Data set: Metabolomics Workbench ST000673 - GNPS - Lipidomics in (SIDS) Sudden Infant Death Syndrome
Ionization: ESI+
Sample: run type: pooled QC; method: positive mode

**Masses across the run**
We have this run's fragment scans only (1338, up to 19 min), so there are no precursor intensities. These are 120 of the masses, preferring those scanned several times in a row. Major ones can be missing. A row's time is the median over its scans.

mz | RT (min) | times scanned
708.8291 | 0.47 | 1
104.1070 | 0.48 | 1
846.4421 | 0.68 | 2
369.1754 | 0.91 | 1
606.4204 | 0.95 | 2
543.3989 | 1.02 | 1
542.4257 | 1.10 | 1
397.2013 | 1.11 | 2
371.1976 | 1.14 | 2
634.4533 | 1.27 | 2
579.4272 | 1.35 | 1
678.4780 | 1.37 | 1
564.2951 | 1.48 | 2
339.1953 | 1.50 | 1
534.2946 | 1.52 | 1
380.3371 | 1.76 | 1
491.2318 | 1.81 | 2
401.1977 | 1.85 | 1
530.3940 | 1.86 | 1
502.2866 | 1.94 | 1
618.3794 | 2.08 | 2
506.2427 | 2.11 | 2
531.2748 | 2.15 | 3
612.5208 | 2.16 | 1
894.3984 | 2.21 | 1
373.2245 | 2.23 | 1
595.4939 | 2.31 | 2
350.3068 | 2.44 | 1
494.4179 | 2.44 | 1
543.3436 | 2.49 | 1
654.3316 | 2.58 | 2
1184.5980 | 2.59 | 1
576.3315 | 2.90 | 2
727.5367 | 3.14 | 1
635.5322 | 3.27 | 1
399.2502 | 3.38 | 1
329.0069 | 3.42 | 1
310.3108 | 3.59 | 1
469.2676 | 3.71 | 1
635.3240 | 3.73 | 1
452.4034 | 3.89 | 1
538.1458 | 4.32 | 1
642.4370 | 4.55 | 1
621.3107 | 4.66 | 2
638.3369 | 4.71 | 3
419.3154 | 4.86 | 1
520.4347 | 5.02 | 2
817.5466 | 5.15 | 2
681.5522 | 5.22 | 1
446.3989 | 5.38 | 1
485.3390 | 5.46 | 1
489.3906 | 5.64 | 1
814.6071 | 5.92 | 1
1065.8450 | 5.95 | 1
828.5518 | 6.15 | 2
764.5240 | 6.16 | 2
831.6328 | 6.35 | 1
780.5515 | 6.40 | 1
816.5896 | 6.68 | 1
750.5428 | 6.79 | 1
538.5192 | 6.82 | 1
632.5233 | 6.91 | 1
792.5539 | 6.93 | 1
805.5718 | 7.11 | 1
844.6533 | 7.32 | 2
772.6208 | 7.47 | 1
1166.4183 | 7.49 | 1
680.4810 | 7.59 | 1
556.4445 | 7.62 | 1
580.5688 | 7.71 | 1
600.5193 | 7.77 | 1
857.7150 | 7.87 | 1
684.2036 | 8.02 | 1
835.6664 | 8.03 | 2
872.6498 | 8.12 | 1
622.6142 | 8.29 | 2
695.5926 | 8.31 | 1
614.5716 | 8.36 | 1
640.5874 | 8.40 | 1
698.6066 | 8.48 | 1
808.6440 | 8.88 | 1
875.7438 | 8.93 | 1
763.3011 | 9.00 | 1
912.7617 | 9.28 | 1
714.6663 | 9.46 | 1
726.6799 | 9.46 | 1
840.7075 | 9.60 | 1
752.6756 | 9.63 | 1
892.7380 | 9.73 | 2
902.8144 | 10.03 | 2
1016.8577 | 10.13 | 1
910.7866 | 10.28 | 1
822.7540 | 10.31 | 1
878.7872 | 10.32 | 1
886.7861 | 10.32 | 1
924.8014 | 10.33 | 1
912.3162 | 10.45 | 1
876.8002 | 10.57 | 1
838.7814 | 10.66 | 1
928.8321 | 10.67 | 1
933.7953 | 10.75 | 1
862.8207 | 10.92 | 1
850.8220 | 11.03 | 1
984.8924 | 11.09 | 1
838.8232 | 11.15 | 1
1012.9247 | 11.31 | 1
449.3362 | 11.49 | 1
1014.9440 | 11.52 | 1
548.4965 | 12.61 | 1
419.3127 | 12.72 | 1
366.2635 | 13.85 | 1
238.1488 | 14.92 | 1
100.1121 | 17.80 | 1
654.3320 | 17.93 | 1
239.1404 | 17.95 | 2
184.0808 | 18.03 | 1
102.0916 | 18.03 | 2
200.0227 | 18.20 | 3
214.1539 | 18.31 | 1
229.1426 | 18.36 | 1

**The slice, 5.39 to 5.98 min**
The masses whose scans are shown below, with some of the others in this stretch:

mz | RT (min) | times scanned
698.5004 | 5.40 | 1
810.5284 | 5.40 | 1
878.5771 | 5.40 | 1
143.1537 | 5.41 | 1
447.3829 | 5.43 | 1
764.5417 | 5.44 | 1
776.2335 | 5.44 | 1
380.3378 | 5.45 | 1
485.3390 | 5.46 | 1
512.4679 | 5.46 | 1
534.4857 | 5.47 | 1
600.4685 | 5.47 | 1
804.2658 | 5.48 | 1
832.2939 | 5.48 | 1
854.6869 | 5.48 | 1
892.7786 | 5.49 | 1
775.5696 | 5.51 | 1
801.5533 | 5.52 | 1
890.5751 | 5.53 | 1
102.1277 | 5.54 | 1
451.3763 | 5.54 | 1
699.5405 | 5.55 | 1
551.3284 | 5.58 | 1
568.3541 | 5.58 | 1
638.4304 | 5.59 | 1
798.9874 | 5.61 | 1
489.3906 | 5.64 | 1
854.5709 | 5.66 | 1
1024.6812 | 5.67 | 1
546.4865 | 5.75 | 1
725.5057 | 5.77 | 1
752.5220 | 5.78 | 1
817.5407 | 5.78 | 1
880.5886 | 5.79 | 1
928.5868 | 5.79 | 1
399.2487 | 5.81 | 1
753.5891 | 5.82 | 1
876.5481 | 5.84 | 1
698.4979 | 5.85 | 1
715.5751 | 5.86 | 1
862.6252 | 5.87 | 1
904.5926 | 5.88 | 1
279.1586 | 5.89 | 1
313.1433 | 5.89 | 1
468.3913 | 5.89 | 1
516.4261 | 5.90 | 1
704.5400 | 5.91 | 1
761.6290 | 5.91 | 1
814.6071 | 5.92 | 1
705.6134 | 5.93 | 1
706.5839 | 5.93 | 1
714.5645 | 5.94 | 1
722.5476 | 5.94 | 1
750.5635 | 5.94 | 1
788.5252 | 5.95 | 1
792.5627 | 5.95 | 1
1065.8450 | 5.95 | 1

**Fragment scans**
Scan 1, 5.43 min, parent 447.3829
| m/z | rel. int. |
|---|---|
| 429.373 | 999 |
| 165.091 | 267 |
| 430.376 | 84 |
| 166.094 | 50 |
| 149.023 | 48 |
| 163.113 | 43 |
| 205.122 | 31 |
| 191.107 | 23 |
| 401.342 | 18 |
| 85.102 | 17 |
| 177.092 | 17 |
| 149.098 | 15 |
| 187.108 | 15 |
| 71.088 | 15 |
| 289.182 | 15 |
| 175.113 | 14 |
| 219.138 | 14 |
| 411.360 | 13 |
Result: Tentatively Tocopherylquinone, CC1=C(C)C(=O)C(CCC(C)(O)CCCC(C)CCCC(C)CCCC(C)C)=C(C)C1=O or a related isomer (C29H50O3, [M+H]+). Confidence 0.57.
Assigned peaks:
  163.113 C11H15O+
  165.091 C10H13O2+
  429.373 C29H49O2+ loss of H2O

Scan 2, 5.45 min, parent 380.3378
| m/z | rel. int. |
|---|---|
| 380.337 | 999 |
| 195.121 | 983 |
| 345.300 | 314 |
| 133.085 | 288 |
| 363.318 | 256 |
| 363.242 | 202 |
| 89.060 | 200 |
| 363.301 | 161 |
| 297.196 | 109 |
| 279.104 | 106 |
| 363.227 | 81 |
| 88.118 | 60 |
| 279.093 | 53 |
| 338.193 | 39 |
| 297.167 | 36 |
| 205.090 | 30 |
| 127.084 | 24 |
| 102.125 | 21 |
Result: Mass differences fit H2O + NH3 to 345.300. Small ions: 89.060 C4H9O2+.

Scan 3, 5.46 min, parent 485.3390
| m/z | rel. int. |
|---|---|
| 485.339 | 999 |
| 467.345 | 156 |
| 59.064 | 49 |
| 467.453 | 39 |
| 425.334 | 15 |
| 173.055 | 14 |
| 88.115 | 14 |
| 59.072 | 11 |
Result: Appears at about the same time as scan 1, and together they fit one molecule, C29H50O3, as [M+H]+ there and [M+K]+ here. The ion is then C29H50KO3+.

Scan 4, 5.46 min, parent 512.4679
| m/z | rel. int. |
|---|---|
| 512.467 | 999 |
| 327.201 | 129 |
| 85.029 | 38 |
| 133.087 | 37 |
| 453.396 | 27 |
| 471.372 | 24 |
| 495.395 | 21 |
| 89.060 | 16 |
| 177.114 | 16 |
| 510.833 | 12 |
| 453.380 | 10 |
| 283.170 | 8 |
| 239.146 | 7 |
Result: Ion formula probably C31H62NO4+.

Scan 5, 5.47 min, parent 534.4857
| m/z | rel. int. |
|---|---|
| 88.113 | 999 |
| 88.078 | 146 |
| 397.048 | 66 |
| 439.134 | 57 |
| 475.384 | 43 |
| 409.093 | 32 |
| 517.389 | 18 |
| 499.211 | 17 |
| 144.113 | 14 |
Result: Small ions: 88.113 C5H14N+. Tentative formulas, best first: C34H64NO3+ 0.19.

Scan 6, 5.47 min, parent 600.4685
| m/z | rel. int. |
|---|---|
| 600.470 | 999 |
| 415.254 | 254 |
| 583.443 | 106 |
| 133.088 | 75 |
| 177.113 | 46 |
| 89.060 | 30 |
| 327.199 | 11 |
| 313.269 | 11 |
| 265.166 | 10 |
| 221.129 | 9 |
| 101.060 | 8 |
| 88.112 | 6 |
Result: Polidocanol, CCCCCCCCCCCCOCCOCCOCCOCCOCCOCCOCCOCCOCCO or a close isomer (C30H62O10, [M+NH4]+). Confidence 0.96.
Assigned peaks:
  89.060 C4H9O2+
  177.113 C8H17O4+
  415.254 C18H39O10+ loss of C12H27N
  583.443 C30H63O10+ loss of NH3
  600.470 C30H66NO10+ precursor
Structure candidates for C30H62O10 [M+NH4]+, most likely first:
  0.42 Polidocanol, CCCCCCCCCCCCOCCOCCOCCOCCOCCOCCOCCOCCOCCO
  0.58 something else

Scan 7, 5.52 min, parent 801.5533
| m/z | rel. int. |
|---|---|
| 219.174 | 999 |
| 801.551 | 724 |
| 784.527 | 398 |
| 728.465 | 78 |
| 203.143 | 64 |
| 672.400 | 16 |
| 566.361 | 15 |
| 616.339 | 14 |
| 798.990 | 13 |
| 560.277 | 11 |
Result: Tentatively Irganox 3114, CC(C)(C)c1cc(Cn2c(=O)n(Cc3cc(C(C)(C)C)c(O)c(C(C)(C)C)c3)c(=O)n(Cc3cc(C(C)(C)C)c(O)c(C(C)(C)C)c3)c2=O)cc(C(C)(C)C)c1O (C48H69N3O6, [M+NH4]+). Confidence 0.66.
Assigned peaks:
  203.143 C14H19O+
  219.174 C13H21N3+•
  728.465 C44H62N3O6+ loss of C4H11N
  784.527 C48H70N3O6+ loss of NH3
  801.551 C48H73N4O6+ precursor
Structure candidates for C48H69N3O6 [M+NH4]+, most likely first:
  0.66 Irganox 3114, CC(C)(C)c1cc(Cn2c(=O)n(Cc3cc(C(C)(C)C)c(O)c(C(C)(C)C)c3)c(=O)n(Cc3cc(C(C)(C)C)c(O)c(C(C)(C)C)c3)c2=O)cc(C(C)(C)C)c1O
  0.34 something else

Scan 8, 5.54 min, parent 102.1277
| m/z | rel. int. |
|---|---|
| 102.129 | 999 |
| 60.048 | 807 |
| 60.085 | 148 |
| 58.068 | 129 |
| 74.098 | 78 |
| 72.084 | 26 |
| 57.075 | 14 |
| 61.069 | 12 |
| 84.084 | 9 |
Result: Ion formula probably C6H16N+.

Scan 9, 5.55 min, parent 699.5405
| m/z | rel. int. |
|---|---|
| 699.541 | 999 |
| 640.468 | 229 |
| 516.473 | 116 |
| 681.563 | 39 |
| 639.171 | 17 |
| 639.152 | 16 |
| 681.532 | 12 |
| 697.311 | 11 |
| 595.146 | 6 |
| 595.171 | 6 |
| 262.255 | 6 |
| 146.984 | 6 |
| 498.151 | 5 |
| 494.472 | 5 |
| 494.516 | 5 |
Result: Likely formula C37H77N2O6P ([M+Na]+, ion C37H77N2NaO6P+). Confidence 0.93.
Assigned peaks:
  640.468 C34H68NNaO6P+ loss of C3H9N
  681.532 C37H75N2NaO5P+ loss of H2O
  699.541 C37H77N2NaO6P+ precursor

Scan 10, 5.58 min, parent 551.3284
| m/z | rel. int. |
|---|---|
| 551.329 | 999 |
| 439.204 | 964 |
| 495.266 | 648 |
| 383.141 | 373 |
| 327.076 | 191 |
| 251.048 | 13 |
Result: Tentatively bis(2,4-ditert-butylphenyl) phenyl phosphate, CC(C)(C)c1ccc(OP(=O)(Oc2ccccc2)Oc2ccc(C(C)(C)C)cc2C(C)(C)C)c(C(C)(C)C)c1 (C34H47O4P, [M+H]+). Confidence 0.55. Class: Organic phosphoric acids and derivatives.
Assigned peaks:
  383.141 C22H24O4P+ loss of C12H24
  439.204 C26H32O4P+ loss of C8H16
  495.266 C30H40O4P+ loss of C4H8
  551.329 C34H48O4P+ precursor
Structure candidates for C34H47O4P [M+H]+, most likely first:
  0.55 bis(2,4-ditert-butylphenyl) phenyl phosphate, CC(C)(C)c1ccc(OP(=O)(Oc2ccccc2)Oc2ccc(C(C)(C)C)cc2C(C)(C)C)c(C(C)(C)C)c1
  0.45 something else

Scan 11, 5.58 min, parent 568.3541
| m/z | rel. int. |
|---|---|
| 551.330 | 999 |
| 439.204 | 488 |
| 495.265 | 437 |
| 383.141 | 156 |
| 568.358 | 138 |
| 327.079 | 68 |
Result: Comes out with scan 10, and together they fit one molecule, C34H47O4P, as [M+H]+ there and [M+NH4]+ here. So this ion is probably C34H51NO4P+.
Assigned peaks:
  327.079 C18H16O4P+
  383.141 C22H24O4P+ loss of C12H27N
  439.204 C26H32O4P+ loss of C8H19N
  495.265 C30H40O4P+ loss of C4H11N
  551.330 C34H48O4P+ loss of NH3
  568.358 C34H51NO4P+ precursor
Structure candidates for C34H47O4P [M+NH4]+, most likely first:
  0.22 bis(2,4-ditert-butylphenyl) phenyl phosphate, CC(C)(C)c1ccc(OP(=O)(Oc2ccccc2)Oc2ccc(C(C)(C)C)cc2C(C)(C)C)c(C(C)(C)C)c1
  0.12 CC(C)(C)c1ccc(OP(=O)(Oc2ccc(C(C)(C)C)cc2)Oc2ccc(C(C)(C)C)cc2C(C)(C)C)cc1 (in silico)
  0.66 something else

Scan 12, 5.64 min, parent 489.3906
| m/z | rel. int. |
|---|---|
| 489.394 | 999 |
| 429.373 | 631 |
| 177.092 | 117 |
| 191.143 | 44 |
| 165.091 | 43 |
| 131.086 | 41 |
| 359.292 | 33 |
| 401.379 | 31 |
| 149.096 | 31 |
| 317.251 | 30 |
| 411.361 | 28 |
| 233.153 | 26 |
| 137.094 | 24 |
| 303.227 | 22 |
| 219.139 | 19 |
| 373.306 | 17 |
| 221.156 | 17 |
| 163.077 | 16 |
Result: Composition C31H53O4+; not identified further. Confidence 0.98.
Assigned peaks:
  131.086 C10H11+
  149.096 C10H13O+
  165.091 C10H13O2+
  177.092 C11H13O2+
  191.143 C13H19O+
  401.379 C28H49O+ loss of C3H4O3
  411.361 C29H47O+ loss of C2H6O3
  429.373 C29H49O2+ loss of C2H4O2
  489.394 C31H53O4+ precursor

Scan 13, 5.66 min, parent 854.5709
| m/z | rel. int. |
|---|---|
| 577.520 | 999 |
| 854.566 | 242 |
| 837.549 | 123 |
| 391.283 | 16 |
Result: Tentatively the lipid PI 34:1 (C43H81O13P, [M+NH4]+). Confidence 0.57.
Assigned peaks:
  577.520 C37H69O4+
  837.549 C43H82O13P+ loss of NH3

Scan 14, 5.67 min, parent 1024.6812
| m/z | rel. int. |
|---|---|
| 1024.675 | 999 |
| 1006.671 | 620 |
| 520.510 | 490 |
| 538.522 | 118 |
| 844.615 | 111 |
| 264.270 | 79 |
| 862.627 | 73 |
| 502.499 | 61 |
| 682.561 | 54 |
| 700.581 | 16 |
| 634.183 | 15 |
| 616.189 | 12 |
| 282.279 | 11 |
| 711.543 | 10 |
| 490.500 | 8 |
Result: Likely formula C52H97NO18 ([M+H]+, ion C52H98NO18+). Confidence 0.99. Class: Sphingolipids.
Assigned peaks:
  264.270 C18H34N+
  502.499 C34H64NO+
  682.561 C40H76NO7+
  844.615 C46H86NO12+ loss of C6H12O6
  862.627 C46H88NO13+ loss of C6H10O5
  1006.671 C52H96NO17+ loss of H2O
  1024.675 C52H98NO18+ precursor
Structure candidates for C52H97NO18 [M+H]+, most likely first:
  0.27 CCCCCCCCCCCCCC=CC(O)C(COC1OC(CO)C(OC2OC(CO)C(OC3OC(CO)C(O)C(O)C3O)C(O)C2O)C(O)C1O)NC(=O)CCCCCCCCCCCCCCC
  0.07 iGb3Cer d18:1/16:0, CCCCCCCCCCCCCC=CC(O)C(COC1OC(CO)C(OC2OC(CO)C(O)C(OC3OC(CO)C(O)C(O)C3O)C2O)C(O)C1O)NC(=O)CCCCCCCCCCCCCCC
  0.04 CCCCCCCCCCCCCC=CC(O)C(COC1OC(COC2OC(COC3OC(CO)C(O)C(O)C3O)C(O)C(O)C2O)C(O)C(O)C1O)NC(=O)CCCCCCCCCCCCCCC
  0.62 something else

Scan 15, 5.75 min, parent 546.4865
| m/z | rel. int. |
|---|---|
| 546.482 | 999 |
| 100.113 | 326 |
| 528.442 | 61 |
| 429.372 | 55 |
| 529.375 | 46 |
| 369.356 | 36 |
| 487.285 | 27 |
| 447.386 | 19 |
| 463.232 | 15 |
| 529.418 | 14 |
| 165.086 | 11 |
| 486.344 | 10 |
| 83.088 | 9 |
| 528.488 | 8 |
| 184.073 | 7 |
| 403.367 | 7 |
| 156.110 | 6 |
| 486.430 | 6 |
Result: Small ions: 100.113 C6H14N+. Tentative formulas, best first: C35H64NO3+ 0.28.

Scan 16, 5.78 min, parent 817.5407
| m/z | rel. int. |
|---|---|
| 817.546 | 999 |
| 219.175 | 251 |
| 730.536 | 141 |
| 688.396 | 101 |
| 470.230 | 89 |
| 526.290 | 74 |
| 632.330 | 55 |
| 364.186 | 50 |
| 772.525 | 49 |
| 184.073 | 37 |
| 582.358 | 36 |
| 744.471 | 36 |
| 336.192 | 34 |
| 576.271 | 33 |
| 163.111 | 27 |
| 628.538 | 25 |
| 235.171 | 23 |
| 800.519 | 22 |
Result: Ion formula probably C48H73N4O7+. Confidence 0.59.
Assigned peaks:
  163.111 C11H15O+
  219.175 C15H23O+
  235.171 C15H23O2+
  336.192 C17H26N3O4+
  364.186 C18H26N3O5+
  470.230 C25H32N3O6+
  526.290 C29H40N3O6+
  576.271 C32H38N3O7+
  688.396 C40H54N3O7+ loss of C8H19N
  744.471 C45H64N2O7+•
  772.525 C47H70N3O6+ loss of CH3NO
  800.519 C48H70N3O7+ loss of NH3
  817.546 C48H73N4O7+ precursor

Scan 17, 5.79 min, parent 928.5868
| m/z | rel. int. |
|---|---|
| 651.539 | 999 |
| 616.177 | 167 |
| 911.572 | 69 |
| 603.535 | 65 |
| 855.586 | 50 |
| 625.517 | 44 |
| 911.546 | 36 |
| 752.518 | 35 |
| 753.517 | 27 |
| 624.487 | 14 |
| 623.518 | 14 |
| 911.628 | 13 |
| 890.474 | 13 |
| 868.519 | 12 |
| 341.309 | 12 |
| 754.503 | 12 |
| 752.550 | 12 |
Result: Composition C49H87NO13P+; not identified further. Confidence 1.00.
Assigned peaks:
  603.535 C39H71O4+
  911.572 C49H84O13P+ loss of NH3

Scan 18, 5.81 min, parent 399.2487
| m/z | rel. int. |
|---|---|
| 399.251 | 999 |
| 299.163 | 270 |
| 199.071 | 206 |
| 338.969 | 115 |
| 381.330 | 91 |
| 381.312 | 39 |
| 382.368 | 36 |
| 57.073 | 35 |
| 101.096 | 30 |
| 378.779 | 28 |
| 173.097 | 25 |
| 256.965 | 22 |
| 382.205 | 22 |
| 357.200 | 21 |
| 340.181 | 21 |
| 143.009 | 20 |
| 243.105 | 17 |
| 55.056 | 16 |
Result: Composition C18H40O7P+; not identified further. A better scan would help confirm this.

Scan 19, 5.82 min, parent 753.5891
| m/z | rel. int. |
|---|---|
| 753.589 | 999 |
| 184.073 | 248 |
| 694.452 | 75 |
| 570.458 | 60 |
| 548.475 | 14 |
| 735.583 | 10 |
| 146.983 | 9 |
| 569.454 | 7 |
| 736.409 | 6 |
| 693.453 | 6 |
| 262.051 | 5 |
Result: Likely formula C43H81N2O6P ([M+H]+, ion C43H82N2O6P+). Confidence 0.82.
Assigned peaks:
  184.073 C5H15NO4P+
  753.589 C43H82N2O6P+ precursor

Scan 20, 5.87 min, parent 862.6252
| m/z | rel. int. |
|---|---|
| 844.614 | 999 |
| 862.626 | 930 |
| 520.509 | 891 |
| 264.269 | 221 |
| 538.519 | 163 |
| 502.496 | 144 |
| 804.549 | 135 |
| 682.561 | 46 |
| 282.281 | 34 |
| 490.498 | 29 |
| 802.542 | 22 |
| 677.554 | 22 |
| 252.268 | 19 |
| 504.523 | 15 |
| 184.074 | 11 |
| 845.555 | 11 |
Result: Tentatively the lipid Hex2Cer 34:1;O2 (C46H87NO13, [M+H]+). Confidence 0.67.
Assigned peaks:
  264.269 C18H34N+
  520.509 C34H66NO2+
  538.519 C34H68NO3+
  682.561 C40H76NO7+ loss of C6H12O6
  804.549 C42H78NO13+ loss of C4H10
  844.614 C46H86NO12+ loss of H2O
  862.626 C46H88NO13+ precursor

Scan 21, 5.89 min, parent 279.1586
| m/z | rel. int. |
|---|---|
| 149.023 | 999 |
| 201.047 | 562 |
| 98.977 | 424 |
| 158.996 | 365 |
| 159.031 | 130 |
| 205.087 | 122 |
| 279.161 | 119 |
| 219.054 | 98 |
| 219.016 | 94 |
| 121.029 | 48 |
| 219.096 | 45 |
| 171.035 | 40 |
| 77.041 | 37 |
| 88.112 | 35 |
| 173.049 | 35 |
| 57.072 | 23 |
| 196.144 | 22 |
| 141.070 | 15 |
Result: Probably not a sample metabolite as such: calcium adduct ion, CaC10H27N2O4+. Confidence 0.73.

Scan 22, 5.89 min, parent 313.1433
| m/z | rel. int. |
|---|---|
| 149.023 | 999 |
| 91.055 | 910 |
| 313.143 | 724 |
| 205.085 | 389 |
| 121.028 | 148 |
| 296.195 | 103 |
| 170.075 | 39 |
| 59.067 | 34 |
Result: [M+H]+ of C19H20O4; probably Benzyl butyl phthalate, CCCCOC(=O)c1ccccc1C(=O)OCc1ccccc1 or a near isomer. Confidence 0.81.
Assigned peaks:
  91.055 C7H7+
  149.023 C8H5O3+ loss of C11H16O
  313.143 C19H21O4+ precursor
Structure candidates for C19H20O4 [M+H]+, most likely first:
  0.45 Benzyl butyl phthalate, CCCCOC(=O)c1ccccc1C(=O)OCc1ccccc1
  0.55 something else

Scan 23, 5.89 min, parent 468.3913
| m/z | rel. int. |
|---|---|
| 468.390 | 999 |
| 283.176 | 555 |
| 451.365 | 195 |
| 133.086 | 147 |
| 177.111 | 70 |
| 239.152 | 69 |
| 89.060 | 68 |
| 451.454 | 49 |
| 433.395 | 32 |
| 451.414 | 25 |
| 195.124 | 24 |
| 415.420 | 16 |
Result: Tentatively Hexaethylene glycol monododecyl ether, CCCCCCCCCCCCOCCOCCOCCOCCOCCOCCO or a related isomer (C24H50O7, [M+NH4]+). Confidence 0.51.
Assigned peaks:
  195.124 C8H19O5+
  283.176 C12H27O7+ loss of C12H27N
  451.365 C24H51O7+ loss of NH3
  468.390 C24H54NO7+ precursor
Structure candidates for C24H50O7 [M+NH4]+, most likely first:
  0.28 Hexaethylene glycol monododecyl ether, CCCCCCCCCCCCOCCOCCOCCOCCOCCOCCO
  0.04 CCCCCCCCCCC(C)OCCOCCOCCOCCOCCOCCO (in silico)
  0.03 CCCCCCCC(CCCC)OCCOCCOCCOCCOCCOCCO
  0.65 something else

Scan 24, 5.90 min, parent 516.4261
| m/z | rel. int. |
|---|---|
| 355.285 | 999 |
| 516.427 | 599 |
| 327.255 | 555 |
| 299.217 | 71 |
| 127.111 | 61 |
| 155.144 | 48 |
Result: Likely formula C29H54O6 ([M+NH4]+, ion C29H58NO6+). Confidence 0.99. Class: Glycerolipids.
Assigned peaks:
  127.111 C8H15O+
  155.144 C10H19O+
  327.255 C19H35O4+ loss of C10H23NO2
  355.285 C21H39O4+ loss of C8H19NO2
  516.427 C29H58NO6+ precursor

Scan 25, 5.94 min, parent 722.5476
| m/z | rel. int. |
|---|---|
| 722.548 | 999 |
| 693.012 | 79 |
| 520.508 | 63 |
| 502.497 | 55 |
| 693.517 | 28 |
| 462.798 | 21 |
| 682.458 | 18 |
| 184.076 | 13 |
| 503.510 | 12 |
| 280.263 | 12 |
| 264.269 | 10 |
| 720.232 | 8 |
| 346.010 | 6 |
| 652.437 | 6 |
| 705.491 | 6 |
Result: Ion formula probably C40H78NNaO6P+. This ion alone may not settle the call. Confidence 0.75.
Assigned peaks:
  184.076 C12H10NO+
  264.269 C18H34N+
  722.548 C40H78NNaO6P+ precursor

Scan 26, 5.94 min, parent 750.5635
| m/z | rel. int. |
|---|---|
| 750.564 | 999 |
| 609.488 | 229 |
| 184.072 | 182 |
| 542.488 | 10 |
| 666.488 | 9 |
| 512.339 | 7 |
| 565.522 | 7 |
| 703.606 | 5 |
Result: Ion formula probably C40H81NO9P+. Confidence 0.56.
Assigned peaks:
  609.488 C33H70O7P+ loss of C7H11NO2
  666.488 C38H69NO6P+
  750.564 C40H81NO9P+ precursor

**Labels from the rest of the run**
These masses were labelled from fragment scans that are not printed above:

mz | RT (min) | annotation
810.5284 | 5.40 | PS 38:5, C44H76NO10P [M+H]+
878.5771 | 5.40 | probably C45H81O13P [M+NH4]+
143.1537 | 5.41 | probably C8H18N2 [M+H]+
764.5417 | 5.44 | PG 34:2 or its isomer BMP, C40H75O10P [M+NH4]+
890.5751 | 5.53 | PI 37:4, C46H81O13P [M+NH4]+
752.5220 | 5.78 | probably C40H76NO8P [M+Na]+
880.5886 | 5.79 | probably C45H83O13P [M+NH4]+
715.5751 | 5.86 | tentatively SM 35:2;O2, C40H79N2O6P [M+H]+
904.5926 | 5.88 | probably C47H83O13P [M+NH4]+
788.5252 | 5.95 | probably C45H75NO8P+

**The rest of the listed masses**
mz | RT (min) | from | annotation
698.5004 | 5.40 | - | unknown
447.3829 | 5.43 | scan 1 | tentatively Tocopherylquinone or an isomer, C29H50O3 [M+H]+
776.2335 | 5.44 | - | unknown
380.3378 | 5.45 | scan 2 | unknown
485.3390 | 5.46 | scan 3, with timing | probably [M+K]+ of the molecule that gives 447.3829 (tentatively Tocopherylquinone or an isomer)
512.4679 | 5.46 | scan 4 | tentatively C31H62NO4+
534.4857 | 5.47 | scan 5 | unknown
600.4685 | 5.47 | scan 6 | Polidocanol or an isomer, C30H62O10 [M+NH4]+, usually a lab contaminant
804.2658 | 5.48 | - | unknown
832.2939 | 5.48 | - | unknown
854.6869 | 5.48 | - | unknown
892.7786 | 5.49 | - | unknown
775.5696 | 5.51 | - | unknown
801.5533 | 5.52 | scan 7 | tentatively Irganox 3114, C48H69N3O6 [M+NH4]+, usually a lab contaminant
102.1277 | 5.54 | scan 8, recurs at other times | tentatively C6H16N+ (perhaps background, or a peak's tail)
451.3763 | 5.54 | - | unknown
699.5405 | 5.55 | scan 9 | probably C37H77N2O6P [M+Na]+
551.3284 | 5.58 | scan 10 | tentatively bis(2,4-ditert-butylphenyl) phenyl phosphate, C34H47O4P [M+H]+, usually a lab contaminant
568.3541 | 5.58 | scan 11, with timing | probably [M+NH4]+ of the molecule that gives 551.3284 (tentatively bis(2,4-ditert-butylphenyl) phenyl phosphate), usually a lab contaminant
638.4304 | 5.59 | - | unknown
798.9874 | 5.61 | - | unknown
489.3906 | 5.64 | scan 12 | C31H53O4+
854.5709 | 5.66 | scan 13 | tentatively PI 34:1, C43H81O13P [M+NH4]+
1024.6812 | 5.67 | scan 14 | probably C52H97NO18 [M+H]+
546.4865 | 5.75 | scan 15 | unknown
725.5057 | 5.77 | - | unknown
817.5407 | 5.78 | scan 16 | tentatively C48H73N4O7+
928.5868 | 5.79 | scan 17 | C49H87NO13P+
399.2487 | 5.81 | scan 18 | probably C18H40O7P+
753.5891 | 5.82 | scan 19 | probably C43H81N2O6P [M+H]+
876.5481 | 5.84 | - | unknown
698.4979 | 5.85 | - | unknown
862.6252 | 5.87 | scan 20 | tentatively Hex2Cer 34:1;O2, C46H87NO13 [M+H]+
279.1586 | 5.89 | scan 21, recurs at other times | probably a calcium adduct ion (perhaps background, or a peak's tail)
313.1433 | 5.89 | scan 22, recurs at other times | likely Benzyl butyl phthalate or an isomer, C19H20O4 [M+H]+, usually a lab contaminant (perhaps background, or a peak's tail)
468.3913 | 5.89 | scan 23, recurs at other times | tentatively Hexaethylene glycol monododecyl ether or an isomer, C24H50O7 [M+NH4]+, usually a lab contaminant (perhaps background, or a peak's tail)
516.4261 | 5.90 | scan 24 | probably C29H54O6 [M+NH4]+
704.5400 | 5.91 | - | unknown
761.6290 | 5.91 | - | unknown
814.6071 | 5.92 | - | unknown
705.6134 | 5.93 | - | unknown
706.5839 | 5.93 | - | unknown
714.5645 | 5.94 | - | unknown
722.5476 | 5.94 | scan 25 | tentatively C40H78NNaO6P+
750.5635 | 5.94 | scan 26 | tentatively C40H81NO9P+
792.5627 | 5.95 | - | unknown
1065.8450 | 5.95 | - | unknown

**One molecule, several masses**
- At 5.43 min, 2 masses probably come from one molecule, tentatively Tocopherylquinone or an isomer (C29H50O3): 447.3829 [M+H]+ and 485.3390 [M+K]+.
- At 5.58 min, 2 masses probably come from one molecule, tentatively bis(2,4-ditert-butylphenyl) phenyl phosphate (C34H47O4P), usually a lab contaminant: 551.3284 [M+H]+ and 568.3541 [M+NH4]+.